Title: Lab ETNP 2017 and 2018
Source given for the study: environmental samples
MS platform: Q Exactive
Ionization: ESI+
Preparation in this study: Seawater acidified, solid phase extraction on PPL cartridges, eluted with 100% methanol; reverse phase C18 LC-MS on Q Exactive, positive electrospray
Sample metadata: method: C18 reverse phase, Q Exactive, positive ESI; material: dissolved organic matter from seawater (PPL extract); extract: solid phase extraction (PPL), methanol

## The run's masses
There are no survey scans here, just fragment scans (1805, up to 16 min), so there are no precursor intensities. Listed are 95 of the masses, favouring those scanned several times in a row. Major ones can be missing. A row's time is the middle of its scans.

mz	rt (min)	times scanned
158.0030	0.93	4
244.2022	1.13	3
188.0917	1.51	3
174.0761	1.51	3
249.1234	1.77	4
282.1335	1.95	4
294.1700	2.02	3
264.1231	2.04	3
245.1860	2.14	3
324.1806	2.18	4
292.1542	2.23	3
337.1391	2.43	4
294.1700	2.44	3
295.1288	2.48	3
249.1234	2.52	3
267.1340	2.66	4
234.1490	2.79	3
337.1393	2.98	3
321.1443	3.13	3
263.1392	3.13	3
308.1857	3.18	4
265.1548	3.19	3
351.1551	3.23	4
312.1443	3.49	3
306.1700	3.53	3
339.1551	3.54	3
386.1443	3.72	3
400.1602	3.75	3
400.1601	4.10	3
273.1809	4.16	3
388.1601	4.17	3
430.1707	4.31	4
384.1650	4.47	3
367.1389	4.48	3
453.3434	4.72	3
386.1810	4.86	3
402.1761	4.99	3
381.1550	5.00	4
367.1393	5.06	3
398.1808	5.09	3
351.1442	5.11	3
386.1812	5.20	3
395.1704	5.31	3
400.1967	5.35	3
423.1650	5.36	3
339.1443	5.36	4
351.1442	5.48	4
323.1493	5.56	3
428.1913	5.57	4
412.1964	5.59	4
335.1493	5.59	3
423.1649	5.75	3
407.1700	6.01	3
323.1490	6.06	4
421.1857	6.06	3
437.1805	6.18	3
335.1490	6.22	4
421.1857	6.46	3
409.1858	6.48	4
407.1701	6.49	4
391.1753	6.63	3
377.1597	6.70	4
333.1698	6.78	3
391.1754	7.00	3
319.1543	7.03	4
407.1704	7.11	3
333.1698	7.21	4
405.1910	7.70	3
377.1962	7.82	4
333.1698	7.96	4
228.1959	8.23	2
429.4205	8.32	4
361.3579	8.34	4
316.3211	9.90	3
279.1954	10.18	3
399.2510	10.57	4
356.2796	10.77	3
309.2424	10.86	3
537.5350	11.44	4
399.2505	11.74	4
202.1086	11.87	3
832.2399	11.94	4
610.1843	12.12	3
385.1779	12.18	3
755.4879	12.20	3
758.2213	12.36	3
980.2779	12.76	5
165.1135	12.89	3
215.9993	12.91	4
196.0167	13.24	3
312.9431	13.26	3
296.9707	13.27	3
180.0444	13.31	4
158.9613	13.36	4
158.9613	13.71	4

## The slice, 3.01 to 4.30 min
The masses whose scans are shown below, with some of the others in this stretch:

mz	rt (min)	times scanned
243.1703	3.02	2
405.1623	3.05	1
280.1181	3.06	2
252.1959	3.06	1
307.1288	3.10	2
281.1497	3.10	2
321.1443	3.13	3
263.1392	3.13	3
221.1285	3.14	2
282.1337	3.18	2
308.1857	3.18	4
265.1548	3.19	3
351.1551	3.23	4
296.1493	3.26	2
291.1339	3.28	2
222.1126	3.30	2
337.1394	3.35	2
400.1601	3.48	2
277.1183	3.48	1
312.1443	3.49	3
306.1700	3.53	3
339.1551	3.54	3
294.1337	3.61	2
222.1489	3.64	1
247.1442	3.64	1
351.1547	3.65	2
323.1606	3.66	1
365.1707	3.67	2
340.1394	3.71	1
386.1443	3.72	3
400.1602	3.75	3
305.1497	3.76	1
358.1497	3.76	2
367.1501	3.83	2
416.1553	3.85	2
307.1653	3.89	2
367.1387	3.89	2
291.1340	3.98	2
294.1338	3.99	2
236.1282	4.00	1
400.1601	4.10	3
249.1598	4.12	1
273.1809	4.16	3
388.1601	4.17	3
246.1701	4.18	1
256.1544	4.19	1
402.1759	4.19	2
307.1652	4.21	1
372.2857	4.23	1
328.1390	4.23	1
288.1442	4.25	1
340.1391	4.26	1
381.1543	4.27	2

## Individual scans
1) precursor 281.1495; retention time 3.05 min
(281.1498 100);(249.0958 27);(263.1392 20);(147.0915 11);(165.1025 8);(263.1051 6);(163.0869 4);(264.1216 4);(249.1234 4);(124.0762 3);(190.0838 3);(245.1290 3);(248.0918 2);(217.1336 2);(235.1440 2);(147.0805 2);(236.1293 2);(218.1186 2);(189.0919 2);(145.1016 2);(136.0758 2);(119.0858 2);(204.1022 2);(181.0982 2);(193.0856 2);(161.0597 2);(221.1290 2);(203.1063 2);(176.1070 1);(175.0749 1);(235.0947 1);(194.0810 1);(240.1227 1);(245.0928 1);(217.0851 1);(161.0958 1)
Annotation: Tentative composition C14H21N2O4+. Confidence 0.89.
Peaks: 281.1498: C14H21N2O4+ (precursor); 263.1392: C14H19N2O3+ (H2O lost); 249.1234: C13H17N2O3+ (CH4O lost); 245.1290: C14H17N2O2+ (2 H2O lost); 240.1227: C12H18NO4+ (C2H3N lost); 235.1440: C13H19N2O2+ (CH2O2 lost); 221.1290: C12H17N2O2+ (C2H4O2 lost); 218.1186: C13H16NO2+ (CH5NO2 lost); 217.1336: C13H17N2O+ (CH2O2 + H2O lost); 204.1022: C12H14NO2+ (C2H7NO2 lost); 203.1063: C13H15O2+ (CH6N2O2 lost); 194.0810: C10H12NO3+ (C4H9NO lost); 193.0856: C11H13O3+ (C3H8N2O lost); 189.0919: C12H13O2+ (C2H8N2O2 lost); 181.0982: C9H13N2O2+; 176.1070: C11H14NO+; 175.0749: C11H11O2+; 165.1025: C9H13N2O+; 163.0869: C9H11N2O+; 161.0958: C11H13O+; 161.0597: C10H9O2+; 147.0915: C9H11N2+; 147.0805: C10H11O+; 145.1016: C11H13+; 136.0758: C8H10NO+; 124.0762: C7H10NO+; 119.0858: C9H11+

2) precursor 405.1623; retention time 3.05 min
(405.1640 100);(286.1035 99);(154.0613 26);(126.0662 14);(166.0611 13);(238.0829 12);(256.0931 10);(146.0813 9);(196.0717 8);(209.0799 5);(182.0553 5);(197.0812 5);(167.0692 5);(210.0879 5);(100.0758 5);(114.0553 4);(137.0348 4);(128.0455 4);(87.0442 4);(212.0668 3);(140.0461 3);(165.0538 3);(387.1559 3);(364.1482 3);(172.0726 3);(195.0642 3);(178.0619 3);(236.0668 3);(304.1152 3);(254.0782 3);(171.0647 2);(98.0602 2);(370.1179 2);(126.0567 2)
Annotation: Tentative formulas, best first: C15H25N4O9+ 0.12; C16H29N4O4S2+ 0.08. Low-mass fragments fit 154.0613 C6H8N3O2+, 146.0813 C6H12NO3+, 126.0662 C5H8N3O+.

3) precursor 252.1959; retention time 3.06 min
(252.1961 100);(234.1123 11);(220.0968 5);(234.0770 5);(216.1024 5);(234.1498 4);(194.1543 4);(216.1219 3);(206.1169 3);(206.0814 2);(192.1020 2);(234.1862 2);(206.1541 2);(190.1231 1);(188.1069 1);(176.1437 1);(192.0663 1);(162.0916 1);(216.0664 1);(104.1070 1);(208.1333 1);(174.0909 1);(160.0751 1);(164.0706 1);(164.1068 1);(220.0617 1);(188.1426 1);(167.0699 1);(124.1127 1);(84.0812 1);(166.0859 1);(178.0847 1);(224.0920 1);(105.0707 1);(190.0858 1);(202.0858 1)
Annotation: Tentative composition C15H26NO2+.

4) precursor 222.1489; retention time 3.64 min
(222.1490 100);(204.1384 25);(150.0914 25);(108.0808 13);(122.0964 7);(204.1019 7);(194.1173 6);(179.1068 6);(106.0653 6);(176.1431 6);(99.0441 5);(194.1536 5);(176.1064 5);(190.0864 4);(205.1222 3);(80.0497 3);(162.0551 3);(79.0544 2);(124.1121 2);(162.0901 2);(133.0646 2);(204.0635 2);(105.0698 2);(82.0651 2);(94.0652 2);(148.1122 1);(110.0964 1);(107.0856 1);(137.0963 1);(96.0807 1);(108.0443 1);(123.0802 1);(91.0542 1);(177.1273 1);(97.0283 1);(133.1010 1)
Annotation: Composition C13H20NO2+; not identified further. Confidence 1.00.
Peaks: 222.1490: C13H20NO2+ (precursor); 205.1222: C13H17O2+ (NH3 lost); 204.1384: C13H18NO+ (H2O lost); 194.1536: C12H20NO+ (CO lost); 194.1173: C11H16NO2+ (C2H4 lost); 179.1068: C11H15O2+ (C2H5N lost); 177.1273: C12H17O+ (CH3NO lost); 176.1431: C12H18N+ (CH2O2 lost); 176.1064: C11H14NO+ (C2H6O lost); 150.0914: C9H12NO+ (C4H8O lost); 148.1122: C10H14N+ (C3H6O2 lost); 137.0963: C9H13O+ (C4H7NO lost); 133.1010: C10H13+ (C3H7NO2 lost); 133.0646: C9H9O+ (C4H11NO lost); 124.1121: C8H14N+ (C5H6O2 lost); 123.0802: C8H11O+ (C5H9NO lost); 122.0964: C8H12N+; 110.0964: C7H12N+; 108.0808: C7H10N+; 108.0443: C6H6NO+; 107.0856: C8H11+; 106.0653: C7H8N+; 105.0698: C8H9+; 99.0441: C5H7O2+; 97.0283: C5H5O2+; 96.0807: C6H10N+; 94.0652: C6H8N+; 91.0542: C7H7+; 82.0651: C5H8N+; 80.0497: C5H6N+; 79.0544: C6H7+

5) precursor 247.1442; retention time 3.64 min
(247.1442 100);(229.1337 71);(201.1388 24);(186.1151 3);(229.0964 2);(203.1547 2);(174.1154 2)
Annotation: Composition C14H19N2O2+; not identified further. Confidence 1.00.
Peaks: 247.1442: C14H19N2O2+ (precursor); 229.1337: C14H17N2O+ (H2O lost); 201.1388: C13H17N2+ (CH2O2 lost)

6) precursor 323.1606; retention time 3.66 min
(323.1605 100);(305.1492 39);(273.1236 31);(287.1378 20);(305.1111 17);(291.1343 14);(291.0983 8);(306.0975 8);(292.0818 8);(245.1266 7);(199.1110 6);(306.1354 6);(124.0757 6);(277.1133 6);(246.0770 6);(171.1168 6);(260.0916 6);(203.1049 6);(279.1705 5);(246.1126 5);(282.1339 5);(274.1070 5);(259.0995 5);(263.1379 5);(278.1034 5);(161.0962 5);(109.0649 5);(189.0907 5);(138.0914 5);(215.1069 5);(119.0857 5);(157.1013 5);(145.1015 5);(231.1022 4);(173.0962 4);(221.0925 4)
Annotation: Composition C16H23N2O5+; not identified further. Confidence 0.98.
Peaks: 323.1605: C16H23N2O5+ (precursor); 305.1492: C16H21N2O4+ (H2O lost); 291.1343: C15H19N2O4+ (CH4O lost); 282.1339: C14H20NO5+ (C2H3N lost); 279.1705: C15H23N2O3+ (CO2 lost); 278.1034: C14H16NO5+ (C2H7N lost); 274.1070: C15H16NO4+; 273.1236: C15H17N2O3+; 260.0916: C14H14NO4+; 246.1126: C14H16NO3+ (C2H7NO2 lost); 246.0770: C13H12NO4+; 231.1022: C14H15O3+ (C2H8N2O2 lost); 221.0925: C11H13N2O3+; 215.1069: C14H15O2+; 199.1110: C14H15O+; 189.0907: C12H13O2+; 173.0962: C12H13O+; 171.1168: C13H15+; 161.0962: C11H13O+; 157.1013: C12H13+; 145.1015: C11H13+; 138.0914: C8H12NO+; 124.0757: C7H10NO+; 119.0857: C9H11+; 109.0649: C7H9O+

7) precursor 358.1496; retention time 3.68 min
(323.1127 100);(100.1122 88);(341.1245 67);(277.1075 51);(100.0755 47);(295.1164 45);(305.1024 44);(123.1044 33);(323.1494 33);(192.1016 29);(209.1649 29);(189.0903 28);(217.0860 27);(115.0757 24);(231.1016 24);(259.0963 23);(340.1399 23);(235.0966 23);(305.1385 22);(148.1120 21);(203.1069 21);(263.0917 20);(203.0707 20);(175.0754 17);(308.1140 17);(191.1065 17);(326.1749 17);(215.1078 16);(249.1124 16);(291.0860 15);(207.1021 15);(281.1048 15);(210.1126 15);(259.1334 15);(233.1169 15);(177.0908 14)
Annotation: Composition C16H24NO8+; not identified further. Confidence 0.99.
Peaks: 341.1245: C16H21O8+ (NH3 lost); 340.1399: C16H22NO7+ (H2O lost); 323.1127: C16H19O7+ (H2O + NH3 lost); 308.1140: C15H18NO6+; 305.1024: C16H17O6+ (2 H2O + NH3 lost); 291.0860: C15H15O6+; 277.1075: C15H17O5+; 263.0917: C14H15O5+; 259.0963: C15H15O4+; 249.1124: C14H17O4+; 235.0966: C13H15O4+; 233.1169: C14H17O3+; 231.1016: C14H15O3+; 217.0860: C13H13O3+; 215.1078: C14H15O2+; 210.1126: C11H16NO3+; 207.1021: C12H15O3+; 203.1069: C13H15O2+; 192.1016: C11H14NO2+; 191.1065: C12H15O2+; 189.0903: C12H13O2+; 177.0908: C11H13O2+; 175.0754: C11H11O2+; 115.0757: C6H11O2+

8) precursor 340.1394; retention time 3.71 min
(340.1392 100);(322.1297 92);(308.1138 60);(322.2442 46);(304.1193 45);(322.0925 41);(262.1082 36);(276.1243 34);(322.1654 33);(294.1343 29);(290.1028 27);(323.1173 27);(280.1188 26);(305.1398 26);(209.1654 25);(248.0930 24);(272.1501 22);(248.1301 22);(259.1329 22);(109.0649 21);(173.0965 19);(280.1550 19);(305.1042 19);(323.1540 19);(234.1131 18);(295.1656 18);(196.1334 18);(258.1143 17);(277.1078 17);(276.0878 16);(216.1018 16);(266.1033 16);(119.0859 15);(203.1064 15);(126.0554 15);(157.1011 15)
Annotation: Composition C16H22NO7+; not identified further. Confidence 0.99.
Peaks: 340.1392: C16H22NO7+ (precursor); 322.1297: C16H20NO6+ (H2O lost); 308.1138: C15H18NO6+ (CH4O lost); 294.1343: C15H20NO5+ (CH2O2 lost); 290.1028: C15H16NO5+; 280.1188: C14H18NO5+ (C2H4O2 lost); 277.1078: C15H17O5+ (CH5NO2 lost); 276.0878: C14H14NO5+; 266.1033: C13H16NO5+ (C3H6O2 lost); 262.1082: C14H16NO4+ (C2H6O3 lost); 234.1131: C13H16NO3+; 216.1018: C13H14NO2+; 203.1064: C13H15O2+; 196.1334: C11H18NO2+; 173.0965: C12H13O+; 157.1011: C12H13+; 126.0554: C6H8NO2+; 119.0859: C9H11+; 109.0649: C7H9O+

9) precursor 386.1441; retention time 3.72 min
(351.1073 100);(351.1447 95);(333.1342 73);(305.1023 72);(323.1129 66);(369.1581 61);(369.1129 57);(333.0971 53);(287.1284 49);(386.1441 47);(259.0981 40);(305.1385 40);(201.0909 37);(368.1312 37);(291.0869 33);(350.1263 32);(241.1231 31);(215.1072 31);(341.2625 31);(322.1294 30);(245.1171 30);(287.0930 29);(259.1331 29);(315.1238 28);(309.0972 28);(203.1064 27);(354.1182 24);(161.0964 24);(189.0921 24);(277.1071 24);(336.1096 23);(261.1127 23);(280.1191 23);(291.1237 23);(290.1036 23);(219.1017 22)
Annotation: Composition C17H24NO9+; not identified further. Confidence 1.00.
Peaks: 386.1441: C17H24NO9+ (precursor); 354.1182: C16H20NO8+ (CH4O lost); 351.1073: C17H19O8+ (H2O + NH3 lost); 333.0971: C17H17O7+ (2 H2O + NH3 lost); 323.1129: C16H19O7+ (CH5NO2 lost); 322.1294: C16H20NO6+ (CH2O2 + H2O lost); 309.0972: C15H17O7+ (C2H7NO2 lost); 305.1023: C16H17O6+; 291.1237: C16H19O5+ (CH5NO4 lost); 291.0869: C15H15O6+; 280.1191: C14H18NO5+; 277.1071: C15H17O5+; 261.1127: C15H17O4+; 259.1331: C16H19O3+; 245.1171: C15H17O3+; 241.1231: C16H17O2+; 219.1017: C13H15O3+; 215.1072: C14H15O2+; 203.1064: C13H15O2+; 201.0909: C13H13O2+; 189.0921: C12H13O2+; 161.0964: C11H13O+

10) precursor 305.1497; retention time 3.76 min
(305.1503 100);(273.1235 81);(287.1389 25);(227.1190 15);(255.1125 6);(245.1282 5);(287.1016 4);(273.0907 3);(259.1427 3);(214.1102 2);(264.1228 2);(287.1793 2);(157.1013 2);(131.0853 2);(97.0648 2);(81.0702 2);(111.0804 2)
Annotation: Likely formula C16H20N2O4 ([M+H]+, ion C16H21N2O4+). Confidence 0.89.
Peaks: 305.1503: C16H21N2O4+ (precursor); 287.1389: C16H19N2O3+ (H2O lost); 273.1235: C15H17N2O3+ (CH4O lost); 255.1125: C15H15N2O2+; 245.1282: C14H17N2O2+ (C2H4O2 lost); 227.1190: C14H15N2O+ (C2H6O3 lost)

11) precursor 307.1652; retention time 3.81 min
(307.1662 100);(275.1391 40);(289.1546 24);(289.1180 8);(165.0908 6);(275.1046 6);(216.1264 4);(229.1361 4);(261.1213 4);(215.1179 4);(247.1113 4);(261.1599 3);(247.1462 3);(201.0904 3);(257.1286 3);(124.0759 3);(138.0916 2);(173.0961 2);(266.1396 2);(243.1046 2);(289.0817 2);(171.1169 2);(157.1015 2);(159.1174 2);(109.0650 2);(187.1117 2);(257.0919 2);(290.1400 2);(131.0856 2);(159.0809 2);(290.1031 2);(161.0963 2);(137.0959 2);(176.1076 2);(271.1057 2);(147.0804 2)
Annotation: Composition C16H23N2O4+; not identified further. Confidence 0.91.
Peaks: 307.1662: C16H23N2O4+ (precursor); 289.1546: C16H21N2O3+ (H2O lost); 275.1391: C15H19N2O3+ (CH4O lost); 266.1396: C14H20NO4+ (C2H3N lost); 261.1599: C15H21N2O2+ (CH2O2 lost); 257.1286: C15H17N2O2+; 216.1264: C13H16N2O+•; 215.1179: C13H15N2O+ (C3H8O3 lost); 201.0904: C13H13O2+; 187.1117: C13H15O+; 176.1076: C11H14NO+; 173.0961: C12H13O+; 171.1169: C13H15+; 165.0908: C10H13O2+; 161.0963: C11H13O+; 159.1174: C12H15+; 159.0809: C11H11O+; 157.1015: C12H13+; 147.0804: C10H11O+; 138.0916: C8H12NO+; 137.0959: C9H13O+; 131.0856: C10H11+; 124.0759: C7H10NO+; 109.0650: C7H9O+

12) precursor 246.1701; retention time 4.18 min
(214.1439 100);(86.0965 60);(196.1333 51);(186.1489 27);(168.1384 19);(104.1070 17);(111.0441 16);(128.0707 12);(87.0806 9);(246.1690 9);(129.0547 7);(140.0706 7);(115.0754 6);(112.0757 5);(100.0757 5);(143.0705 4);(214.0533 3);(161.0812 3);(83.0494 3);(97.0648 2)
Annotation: Composition C12H24NO4+; not identified further. Confidence 1.00.
Peaks: 246.1690: C12H24NO4+ (precursor); 214.1439: C11H20NO3+ (CH4O lost); 196.1333: C11H18NO2+; 186.1489: C10H20NO2+ (C2H4O2 lost); 168.1384: C10H18NO+ (C2H6O3 lost); 129.0547: C6H9O3+; 128.0707: C6H10NO2+; 115.0754: C6H11O2+; 112.0757: C6H10NO+; 111.0441: C6H7O2+; 104.1070: C5H14NO+; 100.0757: C5H10NO+; 87.0806: C5H11O+; 86.0965: C5H12N+

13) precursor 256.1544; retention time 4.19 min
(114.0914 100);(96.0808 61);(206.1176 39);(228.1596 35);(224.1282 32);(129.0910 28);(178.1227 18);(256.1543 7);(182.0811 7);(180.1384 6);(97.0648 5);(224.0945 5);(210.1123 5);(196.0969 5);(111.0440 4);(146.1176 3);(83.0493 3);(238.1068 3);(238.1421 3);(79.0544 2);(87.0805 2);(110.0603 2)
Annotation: Composition C13H22NO4+; not identified further. Confidence 1.00. Class: Fatty Acyls.
Peaks: 256.1543: C13H22NO4+ (precursor); 228.1596: C12H22NO3+ (CO lost); 224.1282: C12H18NO3+ (CH4O lost); 210.1123: C11H16NO3+ (C2H6O lost); 206.1176: C12H16NO2+; 196.0969: C10H14NO3+ (C3H8O lost); 182.0811: C9H12NO3+ (C4H10O lost); 180.1384: C11H18NO+ (C2H4O3 lost); 178.1227: C11H16NO+ (C2H6O3 lost); 129.0910: C7H13O2+; 114.0914: C6H12NO+; 97.0648: C6H9O+; 96.0808: C6H10N+

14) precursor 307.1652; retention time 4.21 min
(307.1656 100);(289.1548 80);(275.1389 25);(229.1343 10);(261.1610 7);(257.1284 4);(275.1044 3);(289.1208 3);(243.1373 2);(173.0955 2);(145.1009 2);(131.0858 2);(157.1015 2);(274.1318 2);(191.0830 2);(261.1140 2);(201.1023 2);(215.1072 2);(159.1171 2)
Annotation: Likely formula C16H22N2O4 ([M+H]+, ion C16H23N2O4+). Confidence 0.75.
Peaks: 307.1656: C16H23N2O4+ (precursor); 289.1548: C16H21N2O3+ (H2O lost); 275.1389: C15H19N2O3+ (CH4O lost); 257.1284: C15H17N2O2+; 229.1343: C14H17N2O+ (C2H6O3 lost)

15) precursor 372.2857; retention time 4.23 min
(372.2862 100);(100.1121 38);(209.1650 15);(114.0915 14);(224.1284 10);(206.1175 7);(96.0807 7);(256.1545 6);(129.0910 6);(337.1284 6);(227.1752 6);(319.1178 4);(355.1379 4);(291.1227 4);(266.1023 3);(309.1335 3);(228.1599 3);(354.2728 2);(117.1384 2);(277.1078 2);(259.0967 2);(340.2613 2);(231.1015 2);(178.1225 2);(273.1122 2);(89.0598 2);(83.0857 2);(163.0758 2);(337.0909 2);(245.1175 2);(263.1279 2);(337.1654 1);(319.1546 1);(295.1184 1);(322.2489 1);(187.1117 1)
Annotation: Likely formula C19H37N3O4 ([M+H]+, ion C19H38N3O4+). Confidence 0.96. Class: Fatty Acyls.
Peaks: 372.2862: C19H38N3O4+ (precursor); 256.1545: C13H22NO4+; 228.1599: C12H22NO3+; 227.1752: C12H23N2O2+; 209.1650: C12H21N2O+; 178.1225: C11H16NO+; 163.0758: C10H11O2+; 129.0910: C7H13O2+; 117.1384: C6H17N2+; 114.0915: C6H12NO+; 100.1121: C6H14N+; 96.0807: C6H10N+; 83.0857: C6H11+

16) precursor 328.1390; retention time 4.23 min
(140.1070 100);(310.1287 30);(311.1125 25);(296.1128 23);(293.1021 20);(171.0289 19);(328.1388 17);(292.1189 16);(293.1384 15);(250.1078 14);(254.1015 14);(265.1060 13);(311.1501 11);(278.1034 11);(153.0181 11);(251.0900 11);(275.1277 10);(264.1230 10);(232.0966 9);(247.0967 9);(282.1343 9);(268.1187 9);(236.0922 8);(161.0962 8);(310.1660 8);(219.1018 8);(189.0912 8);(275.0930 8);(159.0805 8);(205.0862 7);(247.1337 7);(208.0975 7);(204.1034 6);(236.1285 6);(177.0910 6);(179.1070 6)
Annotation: Composition C15H22NO7+; not identified further. Confidence 1.00.
Peaks: 328.1388: C15H22NO7+ (precursor); 311.1125: C15H19O7+ (NH3 lost); 310.1287: C15H20NO6+ (H2O lost); 296.1128: C14H18NO6+ (CH4O lost); 293.1021: C15H17O6+ (H2O + NH3 lost); 292.1189: C15H18NO5+ (2 H2O lost); 282.1343: C14H20NO5+ (CH2O2 lost); 278.1034: C14H16NO5+; 268.1187: C13H18NO5+ (C2H4O2 lost); 264.1230: C14H18NO4+ (CH2O2 + H2O lost); 254.1015: C12H16NO5+ (C3H6O2 lost); 250.1078: C13H16NO4+ (C2H6O3 lost); 247.0967: C14H15O4+; 236.1285: C13H18NO3+ (C2H4O4 lost); 236.0922: C12H14NO4+ (C3H8O3 lost); 232.0966: C13H14NO3+; 219.1018: C13H15O3+; 208.0975: C11H14NO3+; 205.0862: C12H13O3+; 189.0912: C12H13O2+; 179.1070: C11H15O2+; 177.0910: C11H13O2+; 171.0289: C7H7O5+; 161.0962: C11H13O+; 159.0805: C11H11O+; 153.0181: C7H5O4+; 140.1070: C8H14NO+

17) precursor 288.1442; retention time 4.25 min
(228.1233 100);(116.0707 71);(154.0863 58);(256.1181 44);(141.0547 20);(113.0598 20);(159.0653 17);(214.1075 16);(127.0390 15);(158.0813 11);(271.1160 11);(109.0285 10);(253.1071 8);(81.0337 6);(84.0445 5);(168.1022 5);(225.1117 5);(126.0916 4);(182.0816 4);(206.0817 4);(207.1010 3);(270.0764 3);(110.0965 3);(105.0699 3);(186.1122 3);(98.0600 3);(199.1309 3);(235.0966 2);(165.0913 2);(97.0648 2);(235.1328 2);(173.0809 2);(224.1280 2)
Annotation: Composition C13H22NO6+; not identified further. Confidence 0.96.
Peaks: 256.1181: C12H18NO5+ (CH4O lost); 253.1071: C13H17O5+ (H2O + NH3 lost); 228.1233: C11H18NO4+ (C2H4O2 lost); 225.1117: C12H17O4+ (CH5NO2 lost); 214.1075: C10H16NO4+ (C3H6O2 lost); 206.0817: C11H12NO3+; 182.0816: C9H12NO3+; 168.1022: C9H14NO2+; 159.0653: C7H11O4+; 158.0813: C7H12NO3+; 154.0863: C8H12NO2+; 141.0547: C7H9O3+; 127.0390: C6H7O3+; 126.0916: C7H12NO+; 116.0707: C5H10NO2+; 113.0598: C6H9O2+; 109.0285: C6H5O2+; 84.0445: C4H6NO+; 81.0337: C5H5O+

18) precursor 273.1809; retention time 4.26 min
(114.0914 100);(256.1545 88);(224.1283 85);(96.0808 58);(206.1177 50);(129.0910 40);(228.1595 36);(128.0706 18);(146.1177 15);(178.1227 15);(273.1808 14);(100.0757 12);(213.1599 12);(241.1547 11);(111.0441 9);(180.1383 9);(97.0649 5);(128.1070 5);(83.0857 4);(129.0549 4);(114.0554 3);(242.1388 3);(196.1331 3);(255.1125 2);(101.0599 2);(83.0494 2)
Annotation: Composition C13H25N2O4+; not identified further. Confidence 1.00. Class: Fatty Acyls.
Peaks: 273.1808: C13H25N2O4+ (precursor); 256.1545: C13H22NO4+ (NH3 lost); 241.1547: C12H21N2O3+ (CH4O lost); 228.1595: C12H22NO3+ (CH3NO lost); 224.1283: C12H18NO3+; 213.1599: C11H21N2O2+ (C2H4O2 lost); 206.1177: C12H16NO2+; 180.1383: C11H18NO+ (C2H7NO3 lost); 178.1227: C11H16NO+; 146.1177: C7H16NO2+; 129.0910: C7H13O2+; 129.0549: C6H9O3+; 128.1070: C7H14NO+; 128.0706: C6H10NO2+; 114.0914: C6H12NO+; 111.0441: C6H7O2+; 100.0757: C5H10NO+; 97.0649: C6H9O+; 96.0808: C6H10N+; 83.0857: C6H11+

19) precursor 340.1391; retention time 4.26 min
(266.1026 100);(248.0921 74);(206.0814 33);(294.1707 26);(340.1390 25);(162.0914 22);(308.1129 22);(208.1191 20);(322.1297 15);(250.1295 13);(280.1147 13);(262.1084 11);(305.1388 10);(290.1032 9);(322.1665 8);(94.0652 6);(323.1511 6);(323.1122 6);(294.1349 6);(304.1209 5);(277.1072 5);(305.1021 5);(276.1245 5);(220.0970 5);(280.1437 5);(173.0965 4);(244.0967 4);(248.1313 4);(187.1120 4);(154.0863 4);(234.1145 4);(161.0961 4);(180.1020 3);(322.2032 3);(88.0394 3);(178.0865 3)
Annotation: Likely formula C16H21NO7 ([M+H]+, ion C16H22NO7+). Confidence 0.76.
Peaks: 340.1390: C16H22NO7+ (precursor); 323.1122: C16H19O7+ (NH3 lost); 322.1297: C16H20NO6+ (H2O lost); 308.1129: C15H18NO6+ (CH4O lost); 305.1021: C16H17O6+ (H2O + NH3 lost); 290.1032: C15H16NO5+; 277.1072: C15H17O5+ (CH5NO2 lost); 266.1026: C13H16NO5+ (C3H6O2 lost); 262.1084: C14H16NO4+ (C2H6O3 lost); 248.0921: C13H14NO4+ (C3H8O3 lost); 244.0967: C14H14NO3+; 220.0970: C12H14NO3+; 206.0814: C11H12NO3+; 187.1120: C13H15O+; 173.0965: C12H13O+; 162.0914: C10H12NO+; 94.0652: C6H8N+

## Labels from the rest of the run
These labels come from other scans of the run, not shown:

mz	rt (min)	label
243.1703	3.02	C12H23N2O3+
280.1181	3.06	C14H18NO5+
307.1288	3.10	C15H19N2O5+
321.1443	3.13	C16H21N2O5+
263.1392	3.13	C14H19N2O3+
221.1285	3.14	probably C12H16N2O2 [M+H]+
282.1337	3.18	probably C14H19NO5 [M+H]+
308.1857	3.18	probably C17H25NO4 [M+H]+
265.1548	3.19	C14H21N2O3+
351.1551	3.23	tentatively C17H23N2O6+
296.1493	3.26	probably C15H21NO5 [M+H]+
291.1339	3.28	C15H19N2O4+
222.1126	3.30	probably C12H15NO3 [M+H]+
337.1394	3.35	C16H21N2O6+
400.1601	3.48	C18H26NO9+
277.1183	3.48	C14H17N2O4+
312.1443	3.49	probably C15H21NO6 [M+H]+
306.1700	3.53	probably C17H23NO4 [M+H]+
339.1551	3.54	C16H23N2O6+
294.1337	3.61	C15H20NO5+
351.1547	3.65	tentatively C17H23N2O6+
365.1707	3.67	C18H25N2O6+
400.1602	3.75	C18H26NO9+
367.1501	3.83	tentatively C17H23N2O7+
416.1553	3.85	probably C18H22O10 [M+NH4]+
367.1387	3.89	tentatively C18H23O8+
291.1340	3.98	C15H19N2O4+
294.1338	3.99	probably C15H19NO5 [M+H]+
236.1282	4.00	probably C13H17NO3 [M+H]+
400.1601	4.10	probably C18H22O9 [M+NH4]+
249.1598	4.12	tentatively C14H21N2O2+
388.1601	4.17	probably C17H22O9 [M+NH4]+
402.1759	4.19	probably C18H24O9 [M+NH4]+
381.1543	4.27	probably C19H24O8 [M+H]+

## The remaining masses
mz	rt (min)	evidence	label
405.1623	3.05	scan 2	unknown
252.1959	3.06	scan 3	tentatively C15H26NO2+
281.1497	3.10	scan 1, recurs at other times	tentatively C14H21N2O4+ (perhaps background, or a peak's tail)
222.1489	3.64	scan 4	C13H20NO2+
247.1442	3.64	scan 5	C14H19N2O2+
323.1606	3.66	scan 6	C16H23N2O5+
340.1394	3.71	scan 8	C16H22NO7+
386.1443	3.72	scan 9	C17H24NO9+
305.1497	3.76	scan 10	probably C16H20N2O4 [M+H]+
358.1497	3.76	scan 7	C16H24NO8+
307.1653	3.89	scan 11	C16H23N2O4+
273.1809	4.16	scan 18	C13H25N2O4+
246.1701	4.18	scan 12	C12H24NO4+
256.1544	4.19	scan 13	C13H22NO4+
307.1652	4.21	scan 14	probably C16H22N2O4 [M+H]+
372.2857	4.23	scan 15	probably C19H37N3O4 [M+H]+
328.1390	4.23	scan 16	C15H22NO7+
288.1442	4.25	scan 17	C13H22NO6+
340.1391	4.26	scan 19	probably C16H21NO7 [M+H]+